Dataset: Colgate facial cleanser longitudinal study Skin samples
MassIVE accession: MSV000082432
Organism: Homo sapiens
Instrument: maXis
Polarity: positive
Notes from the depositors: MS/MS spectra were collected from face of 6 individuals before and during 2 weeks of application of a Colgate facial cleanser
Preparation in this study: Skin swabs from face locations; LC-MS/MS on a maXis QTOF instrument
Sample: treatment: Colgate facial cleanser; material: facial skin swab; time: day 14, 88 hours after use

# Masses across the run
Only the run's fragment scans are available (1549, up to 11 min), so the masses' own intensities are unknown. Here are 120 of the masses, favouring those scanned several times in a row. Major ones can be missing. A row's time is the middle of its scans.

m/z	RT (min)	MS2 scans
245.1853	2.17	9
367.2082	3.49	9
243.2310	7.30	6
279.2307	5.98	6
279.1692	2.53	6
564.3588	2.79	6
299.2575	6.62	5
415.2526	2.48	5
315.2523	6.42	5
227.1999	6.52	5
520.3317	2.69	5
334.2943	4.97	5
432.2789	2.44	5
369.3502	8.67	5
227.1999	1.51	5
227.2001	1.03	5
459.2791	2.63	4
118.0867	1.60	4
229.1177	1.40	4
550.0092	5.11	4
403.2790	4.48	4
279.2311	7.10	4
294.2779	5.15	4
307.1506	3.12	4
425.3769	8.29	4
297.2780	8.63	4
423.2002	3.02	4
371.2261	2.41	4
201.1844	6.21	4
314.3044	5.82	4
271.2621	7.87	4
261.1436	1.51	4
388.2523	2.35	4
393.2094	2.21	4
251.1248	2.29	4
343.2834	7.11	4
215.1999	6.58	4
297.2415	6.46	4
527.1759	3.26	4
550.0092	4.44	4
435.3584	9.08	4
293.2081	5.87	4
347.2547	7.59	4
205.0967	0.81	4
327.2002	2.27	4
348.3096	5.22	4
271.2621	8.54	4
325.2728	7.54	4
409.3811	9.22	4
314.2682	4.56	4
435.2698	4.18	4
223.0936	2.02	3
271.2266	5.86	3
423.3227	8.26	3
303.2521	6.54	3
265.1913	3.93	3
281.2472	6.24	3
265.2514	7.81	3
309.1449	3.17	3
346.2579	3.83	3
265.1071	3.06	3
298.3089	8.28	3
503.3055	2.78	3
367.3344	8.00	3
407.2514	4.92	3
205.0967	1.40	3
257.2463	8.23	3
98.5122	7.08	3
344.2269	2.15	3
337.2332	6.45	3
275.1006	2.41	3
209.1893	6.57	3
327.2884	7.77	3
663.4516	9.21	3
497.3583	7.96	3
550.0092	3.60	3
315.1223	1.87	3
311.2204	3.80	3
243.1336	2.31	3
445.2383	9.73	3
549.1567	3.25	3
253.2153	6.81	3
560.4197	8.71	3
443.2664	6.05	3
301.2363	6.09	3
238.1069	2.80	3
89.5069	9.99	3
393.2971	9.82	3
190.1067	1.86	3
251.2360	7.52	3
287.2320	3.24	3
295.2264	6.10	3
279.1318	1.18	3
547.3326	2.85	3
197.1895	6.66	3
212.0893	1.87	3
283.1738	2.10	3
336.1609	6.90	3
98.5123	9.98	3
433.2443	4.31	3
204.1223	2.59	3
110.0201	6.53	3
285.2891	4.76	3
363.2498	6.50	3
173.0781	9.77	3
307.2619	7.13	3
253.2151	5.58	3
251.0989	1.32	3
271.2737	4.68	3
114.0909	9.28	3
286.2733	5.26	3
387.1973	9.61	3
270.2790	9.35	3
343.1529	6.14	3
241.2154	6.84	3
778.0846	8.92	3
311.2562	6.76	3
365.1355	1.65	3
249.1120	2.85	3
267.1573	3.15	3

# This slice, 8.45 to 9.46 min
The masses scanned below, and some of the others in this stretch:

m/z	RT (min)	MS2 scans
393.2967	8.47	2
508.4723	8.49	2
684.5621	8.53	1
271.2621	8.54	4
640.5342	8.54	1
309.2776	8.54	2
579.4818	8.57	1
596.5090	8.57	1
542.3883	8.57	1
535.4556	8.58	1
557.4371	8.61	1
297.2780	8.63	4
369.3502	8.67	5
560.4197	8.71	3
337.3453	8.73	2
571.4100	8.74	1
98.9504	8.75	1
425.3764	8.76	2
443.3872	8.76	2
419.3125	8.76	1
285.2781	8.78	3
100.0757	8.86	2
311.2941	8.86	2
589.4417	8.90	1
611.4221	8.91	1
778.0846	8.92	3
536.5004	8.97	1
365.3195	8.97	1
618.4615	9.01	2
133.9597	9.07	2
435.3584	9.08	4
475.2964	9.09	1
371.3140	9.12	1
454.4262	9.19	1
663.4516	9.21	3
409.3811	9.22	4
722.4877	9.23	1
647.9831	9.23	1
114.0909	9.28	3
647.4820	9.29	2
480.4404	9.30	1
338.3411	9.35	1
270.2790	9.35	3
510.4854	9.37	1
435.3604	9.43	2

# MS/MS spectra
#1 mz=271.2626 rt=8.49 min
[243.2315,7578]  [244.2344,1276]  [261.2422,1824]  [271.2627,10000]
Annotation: Ion C17H35O2+, likely [M+H]+ of C17H34O2; structure open. (p = 0.96) Likely class: Fatty Acyls.

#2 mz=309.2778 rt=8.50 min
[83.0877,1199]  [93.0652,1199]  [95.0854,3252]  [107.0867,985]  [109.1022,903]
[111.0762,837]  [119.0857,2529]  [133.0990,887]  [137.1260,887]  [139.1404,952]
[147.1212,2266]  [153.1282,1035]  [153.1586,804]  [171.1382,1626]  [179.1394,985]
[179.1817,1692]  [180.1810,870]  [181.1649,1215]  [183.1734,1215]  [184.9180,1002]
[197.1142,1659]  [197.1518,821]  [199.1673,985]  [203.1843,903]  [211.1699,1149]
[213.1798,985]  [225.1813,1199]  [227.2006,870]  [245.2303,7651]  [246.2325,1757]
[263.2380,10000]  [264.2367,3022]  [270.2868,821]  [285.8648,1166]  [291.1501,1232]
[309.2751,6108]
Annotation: Fragments: 263.2380 C18H31O+, 211.1699 C13H23O2+, 183.1734 C12H23O+, 171.1382 C10H19O2+, 119.0857 C9H11+, 95.0854 C7H11+. Likely the lipid FA 18:2 ethyl ester (C20H36O2, [M+H]+).

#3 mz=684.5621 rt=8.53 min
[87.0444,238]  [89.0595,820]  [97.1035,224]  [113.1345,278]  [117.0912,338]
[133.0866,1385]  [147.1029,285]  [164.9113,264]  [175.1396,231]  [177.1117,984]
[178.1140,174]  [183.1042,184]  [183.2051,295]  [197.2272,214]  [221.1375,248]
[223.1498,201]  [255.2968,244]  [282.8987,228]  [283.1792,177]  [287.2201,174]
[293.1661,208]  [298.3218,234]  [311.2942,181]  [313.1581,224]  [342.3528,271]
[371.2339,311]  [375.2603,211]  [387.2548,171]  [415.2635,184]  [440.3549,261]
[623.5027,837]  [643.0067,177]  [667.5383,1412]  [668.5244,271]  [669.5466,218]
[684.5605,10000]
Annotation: Peaks explained: 667.5383 C36H75O10+, 623.5027 C34H71O9+. Tentative composition C36H78NO10+. (p = 0.65)

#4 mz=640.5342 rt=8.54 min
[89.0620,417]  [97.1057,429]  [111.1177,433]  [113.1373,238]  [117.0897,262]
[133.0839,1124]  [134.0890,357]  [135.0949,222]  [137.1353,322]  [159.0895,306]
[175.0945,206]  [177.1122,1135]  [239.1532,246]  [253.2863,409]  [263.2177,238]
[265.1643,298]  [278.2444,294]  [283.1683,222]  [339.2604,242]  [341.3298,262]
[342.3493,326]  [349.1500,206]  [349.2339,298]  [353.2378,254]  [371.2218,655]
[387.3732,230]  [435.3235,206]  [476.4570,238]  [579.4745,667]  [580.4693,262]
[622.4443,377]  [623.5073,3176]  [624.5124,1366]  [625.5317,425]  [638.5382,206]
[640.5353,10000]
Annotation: Fragments: 623.5073 C34H71O9+, 265.1643 C12H25O6+, 253.2863 C18H37+, 111.1177 C8H15+. [M+NH4]+ of C34H70O9; probably CCCCCCCCCCCCCCCCCCOCCOCCOCCOCCOCCOCCOCCOCCO or a near isomer.

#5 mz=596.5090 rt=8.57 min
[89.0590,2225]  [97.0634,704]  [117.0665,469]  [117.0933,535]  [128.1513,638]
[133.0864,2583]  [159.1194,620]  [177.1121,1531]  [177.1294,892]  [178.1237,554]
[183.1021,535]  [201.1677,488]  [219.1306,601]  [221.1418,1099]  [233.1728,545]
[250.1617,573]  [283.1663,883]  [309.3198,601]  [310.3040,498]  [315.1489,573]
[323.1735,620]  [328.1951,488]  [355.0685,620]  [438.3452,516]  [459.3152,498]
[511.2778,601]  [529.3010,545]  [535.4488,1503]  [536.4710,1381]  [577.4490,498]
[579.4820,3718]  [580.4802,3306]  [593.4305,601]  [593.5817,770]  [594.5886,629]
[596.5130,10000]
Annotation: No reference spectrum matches. No formula scored well. Losses from the precursor: NH3 to 579.4820. Low-mass fragments fit 89.0590 C4H9O2+.

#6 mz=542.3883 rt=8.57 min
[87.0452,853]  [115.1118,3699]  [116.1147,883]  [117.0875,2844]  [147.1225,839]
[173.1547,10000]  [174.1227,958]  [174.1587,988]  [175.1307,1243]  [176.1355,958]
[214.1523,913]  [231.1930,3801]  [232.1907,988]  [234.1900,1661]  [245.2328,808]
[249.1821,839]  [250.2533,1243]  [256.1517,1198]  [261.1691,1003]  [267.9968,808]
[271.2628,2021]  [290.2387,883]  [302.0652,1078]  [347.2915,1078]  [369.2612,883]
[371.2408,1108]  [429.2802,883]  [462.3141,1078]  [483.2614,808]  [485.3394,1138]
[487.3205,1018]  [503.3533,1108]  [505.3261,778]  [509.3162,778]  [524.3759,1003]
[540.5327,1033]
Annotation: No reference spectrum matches. No formula scored well. Losses from the precursor: H2O to 524.3759. Low-mass fragments fit 147.1225 C5H15N4O+.

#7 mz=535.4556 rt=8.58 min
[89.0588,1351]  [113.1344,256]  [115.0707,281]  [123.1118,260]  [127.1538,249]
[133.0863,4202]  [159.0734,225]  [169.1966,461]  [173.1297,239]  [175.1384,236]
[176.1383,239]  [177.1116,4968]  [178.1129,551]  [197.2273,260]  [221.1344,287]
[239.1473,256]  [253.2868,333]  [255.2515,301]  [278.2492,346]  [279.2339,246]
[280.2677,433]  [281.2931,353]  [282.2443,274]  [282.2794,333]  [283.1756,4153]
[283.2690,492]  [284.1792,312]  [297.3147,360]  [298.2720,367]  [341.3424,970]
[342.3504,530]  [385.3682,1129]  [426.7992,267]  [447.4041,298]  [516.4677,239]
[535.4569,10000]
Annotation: Assigned product ions: 447.4041 C26H55O5+, 385.3682 C24H49O3+, 341.3424 C22H45O2+, 297.3147 C20H41O+, 283.1756 C12H27O7+, 253.2868 C18H37+. Tentative composition C30H63O7+. (p = 0.73).
Chance of each structure for C30H62O7 [M+H]+:
- CCCCCCCCCCCCCCCCCCOCCOCCOCCOCCOCCOCCO: 43%
- other: 57%

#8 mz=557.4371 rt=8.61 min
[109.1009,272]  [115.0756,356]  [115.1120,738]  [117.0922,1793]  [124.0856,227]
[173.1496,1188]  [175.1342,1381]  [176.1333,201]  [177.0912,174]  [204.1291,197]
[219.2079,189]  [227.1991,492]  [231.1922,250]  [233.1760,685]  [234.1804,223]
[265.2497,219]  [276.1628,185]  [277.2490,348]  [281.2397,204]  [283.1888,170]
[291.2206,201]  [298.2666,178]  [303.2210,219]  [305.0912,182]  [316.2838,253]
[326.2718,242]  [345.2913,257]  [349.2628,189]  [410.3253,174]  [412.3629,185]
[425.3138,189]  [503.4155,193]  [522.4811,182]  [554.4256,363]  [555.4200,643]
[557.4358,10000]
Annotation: Tentative composition C30H62NaO7+. This ion alone may not settle the call.

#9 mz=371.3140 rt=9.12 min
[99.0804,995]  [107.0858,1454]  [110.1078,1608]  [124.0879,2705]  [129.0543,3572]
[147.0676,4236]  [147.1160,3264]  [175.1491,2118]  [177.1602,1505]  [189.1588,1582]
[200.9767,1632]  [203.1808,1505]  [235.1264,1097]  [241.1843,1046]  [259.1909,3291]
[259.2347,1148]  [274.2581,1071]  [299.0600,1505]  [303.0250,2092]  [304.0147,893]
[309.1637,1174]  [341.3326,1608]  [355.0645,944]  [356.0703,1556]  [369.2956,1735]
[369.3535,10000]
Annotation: Tentative composition C22H43O4+. This scan alone may not settle the call. Some main peaks are unassigned, so the spectrum may be mixed.

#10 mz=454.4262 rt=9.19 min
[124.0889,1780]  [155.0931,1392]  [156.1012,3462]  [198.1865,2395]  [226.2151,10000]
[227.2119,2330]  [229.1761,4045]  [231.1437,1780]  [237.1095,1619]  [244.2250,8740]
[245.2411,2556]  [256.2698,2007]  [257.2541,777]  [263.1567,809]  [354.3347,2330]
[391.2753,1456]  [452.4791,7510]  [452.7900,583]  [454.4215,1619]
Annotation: Assigned product ions: 354.3347 C22H44NO2+, 244.2250 C14H30NO2+, 226.2151 C14H28NO+, 156.1012 C8H14NO2+. Tentative composition C28H56NO3+. (p = 0.72).
Chance of each structure for C28H55NO3 [M+H]+:
- (14-amino-14-oxotetradecyl) tetradecanoate, CCCCCCCCCCCCCC(=O)OCCCCCCCCCCCCCC(N)=O: 12%
- other: 88%

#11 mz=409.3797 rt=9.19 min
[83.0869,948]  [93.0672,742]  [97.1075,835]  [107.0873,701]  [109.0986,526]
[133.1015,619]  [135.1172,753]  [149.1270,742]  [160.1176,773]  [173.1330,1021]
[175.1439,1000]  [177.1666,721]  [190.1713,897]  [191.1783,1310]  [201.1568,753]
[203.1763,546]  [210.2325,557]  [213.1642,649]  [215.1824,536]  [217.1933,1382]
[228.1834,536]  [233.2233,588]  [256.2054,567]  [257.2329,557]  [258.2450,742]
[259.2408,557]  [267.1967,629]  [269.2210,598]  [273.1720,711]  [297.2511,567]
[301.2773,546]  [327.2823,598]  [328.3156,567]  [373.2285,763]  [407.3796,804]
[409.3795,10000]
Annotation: Tentative composition C30H49+. This scan alone may not settle the call.

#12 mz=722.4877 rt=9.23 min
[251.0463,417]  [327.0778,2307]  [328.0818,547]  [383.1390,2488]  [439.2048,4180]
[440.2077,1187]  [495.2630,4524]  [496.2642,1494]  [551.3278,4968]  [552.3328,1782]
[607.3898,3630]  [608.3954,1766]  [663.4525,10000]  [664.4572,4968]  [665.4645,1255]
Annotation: Fragments: 663.4525 C42H64O4P+, 551.3278 C34H48O4P+. Tentative composition C44H69NO5P+. (p = 0.58)

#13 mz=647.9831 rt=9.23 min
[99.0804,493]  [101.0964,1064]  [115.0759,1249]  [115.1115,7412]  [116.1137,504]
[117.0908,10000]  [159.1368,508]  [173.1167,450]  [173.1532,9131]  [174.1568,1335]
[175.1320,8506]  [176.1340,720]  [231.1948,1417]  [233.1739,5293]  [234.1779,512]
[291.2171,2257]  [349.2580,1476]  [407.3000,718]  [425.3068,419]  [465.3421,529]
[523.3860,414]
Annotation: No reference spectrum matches. No formula scored well. Low-mass fragments fit 115.0759 C6H11O2+, 101.0964 C6H13O+.

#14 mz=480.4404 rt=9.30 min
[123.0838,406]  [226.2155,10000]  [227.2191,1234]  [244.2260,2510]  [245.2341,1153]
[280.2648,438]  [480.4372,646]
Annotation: Tentative composition C30H58NO3+. This scan alone may not settle the call. (p = 0.82)

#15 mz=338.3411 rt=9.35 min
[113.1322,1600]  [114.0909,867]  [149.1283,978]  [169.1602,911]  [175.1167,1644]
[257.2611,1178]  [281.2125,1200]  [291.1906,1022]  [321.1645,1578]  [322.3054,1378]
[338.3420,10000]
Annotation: Assigned product ions: 114.0909 C6H12NO+, 113.1322 C8H17+. Tentative composition C22H44NO+.

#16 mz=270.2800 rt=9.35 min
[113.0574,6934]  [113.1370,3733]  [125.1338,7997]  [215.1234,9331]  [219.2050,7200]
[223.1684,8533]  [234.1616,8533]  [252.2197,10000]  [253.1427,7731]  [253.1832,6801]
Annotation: Tentative composition C17H36NO+. This scan alone may not settle the call. Some main peaks are unassigned, so the spectrum may be mixed.

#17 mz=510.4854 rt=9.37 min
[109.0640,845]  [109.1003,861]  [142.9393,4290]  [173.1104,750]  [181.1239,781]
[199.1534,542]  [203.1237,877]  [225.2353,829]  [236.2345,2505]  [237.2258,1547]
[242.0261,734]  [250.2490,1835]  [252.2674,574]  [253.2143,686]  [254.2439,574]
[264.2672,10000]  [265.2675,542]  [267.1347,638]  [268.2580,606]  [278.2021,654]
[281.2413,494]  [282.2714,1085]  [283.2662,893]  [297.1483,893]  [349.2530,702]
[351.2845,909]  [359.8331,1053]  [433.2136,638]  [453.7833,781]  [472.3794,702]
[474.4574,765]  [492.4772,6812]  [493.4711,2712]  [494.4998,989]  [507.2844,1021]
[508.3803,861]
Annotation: Fragment formulas: 492.4772 C32H62NO2+, 264.2672 C18H34N+. Likely the lipid Cer 32:1;O2 (C32H63NO3, [M+H]+). (p = 0.75)

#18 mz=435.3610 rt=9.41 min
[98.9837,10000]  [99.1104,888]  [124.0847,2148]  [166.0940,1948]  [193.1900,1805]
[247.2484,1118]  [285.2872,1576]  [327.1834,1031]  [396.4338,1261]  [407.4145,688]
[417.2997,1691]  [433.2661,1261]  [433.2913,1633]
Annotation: Ion formula C24H52O4P+; adduct and structure open. This scan alone may not settle the call. Some main peaks are unassigned, so the spectrum may be mixed.

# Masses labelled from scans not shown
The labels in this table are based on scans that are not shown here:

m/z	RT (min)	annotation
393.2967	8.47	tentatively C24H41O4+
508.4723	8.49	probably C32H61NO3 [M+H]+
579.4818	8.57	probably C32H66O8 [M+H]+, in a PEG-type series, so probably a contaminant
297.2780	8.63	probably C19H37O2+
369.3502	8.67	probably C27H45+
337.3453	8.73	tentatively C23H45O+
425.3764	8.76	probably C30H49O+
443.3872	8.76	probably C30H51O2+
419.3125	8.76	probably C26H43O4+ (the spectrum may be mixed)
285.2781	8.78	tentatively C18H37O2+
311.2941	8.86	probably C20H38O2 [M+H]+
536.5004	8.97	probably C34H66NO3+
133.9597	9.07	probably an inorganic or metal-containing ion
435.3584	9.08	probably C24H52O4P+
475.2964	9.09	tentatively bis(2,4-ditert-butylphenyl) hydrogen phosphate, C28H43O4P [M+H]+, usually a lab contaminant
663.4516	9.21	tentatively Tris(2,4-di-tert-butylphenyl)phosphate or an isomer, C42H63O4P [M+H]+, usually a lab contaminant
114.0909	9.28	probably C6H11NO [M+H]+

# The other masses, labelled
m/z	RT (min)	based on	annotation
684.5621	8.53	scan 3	tentatively C36H78NO10+
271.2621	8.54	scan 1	probably C17H34O2 [M+H]+
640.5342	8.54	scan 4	likely CCCCCCCCCCCCCCCCCCOCCOCCOCCOCCOCCOCCOCCOCCO or an isomer, C34H70O9 [M+NH4]+, usually a lab contaminant
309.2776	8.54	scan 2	likely FA 18:2 ethyl ester, C20H36O2 [M+H]+
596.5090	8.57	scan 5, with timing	probably [M+NH4]+ of the molecule that gives 579.4818 (C32H66O8), in a PEG-type series, so probably a contaminant
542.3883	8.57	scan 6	unknown
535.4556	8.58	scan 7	tentatively C30H63O7+, in a PEG-type series, so probably a contaminant
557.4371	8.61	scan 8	tentatively C30H62NaO7+
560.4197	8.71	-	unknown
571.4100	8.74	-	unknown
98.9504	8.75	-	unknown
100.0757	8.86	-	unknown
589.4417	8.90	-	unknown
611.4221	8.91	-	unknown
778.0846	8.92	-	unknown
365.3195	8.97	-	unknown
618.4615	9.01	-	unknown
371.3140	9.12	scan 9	tentatively C22H43O4+ (the spectrum may be mixed)
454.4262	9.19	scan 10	tentatively C28H56NO3+
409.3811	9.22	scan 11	tentatively C30H49+
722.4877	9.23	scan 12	tentatively C44H69NO5P+
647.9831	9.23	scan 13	unknown
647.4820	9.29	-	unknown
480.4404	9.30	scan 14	tentatively C30H58NO3+
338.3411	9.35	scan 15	tentatively C22H44NO+
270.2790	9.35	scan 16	tentatively C17H36NO+ (the spectrum may be mixed)
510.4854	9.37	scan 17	likely Cer 32:1;O2, C32H63NO3 [M+H]+
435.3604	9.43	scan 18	probably C24H52O4P+ (the spectrum may be mixed)

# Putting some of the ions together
- At 8.57 min, 2 masses probably come from one molecule, C32H66O8, in a PEG-type series, so probably a contaminant: 579.4818 [M+H]+ and 596.5090 [M+NH4]+.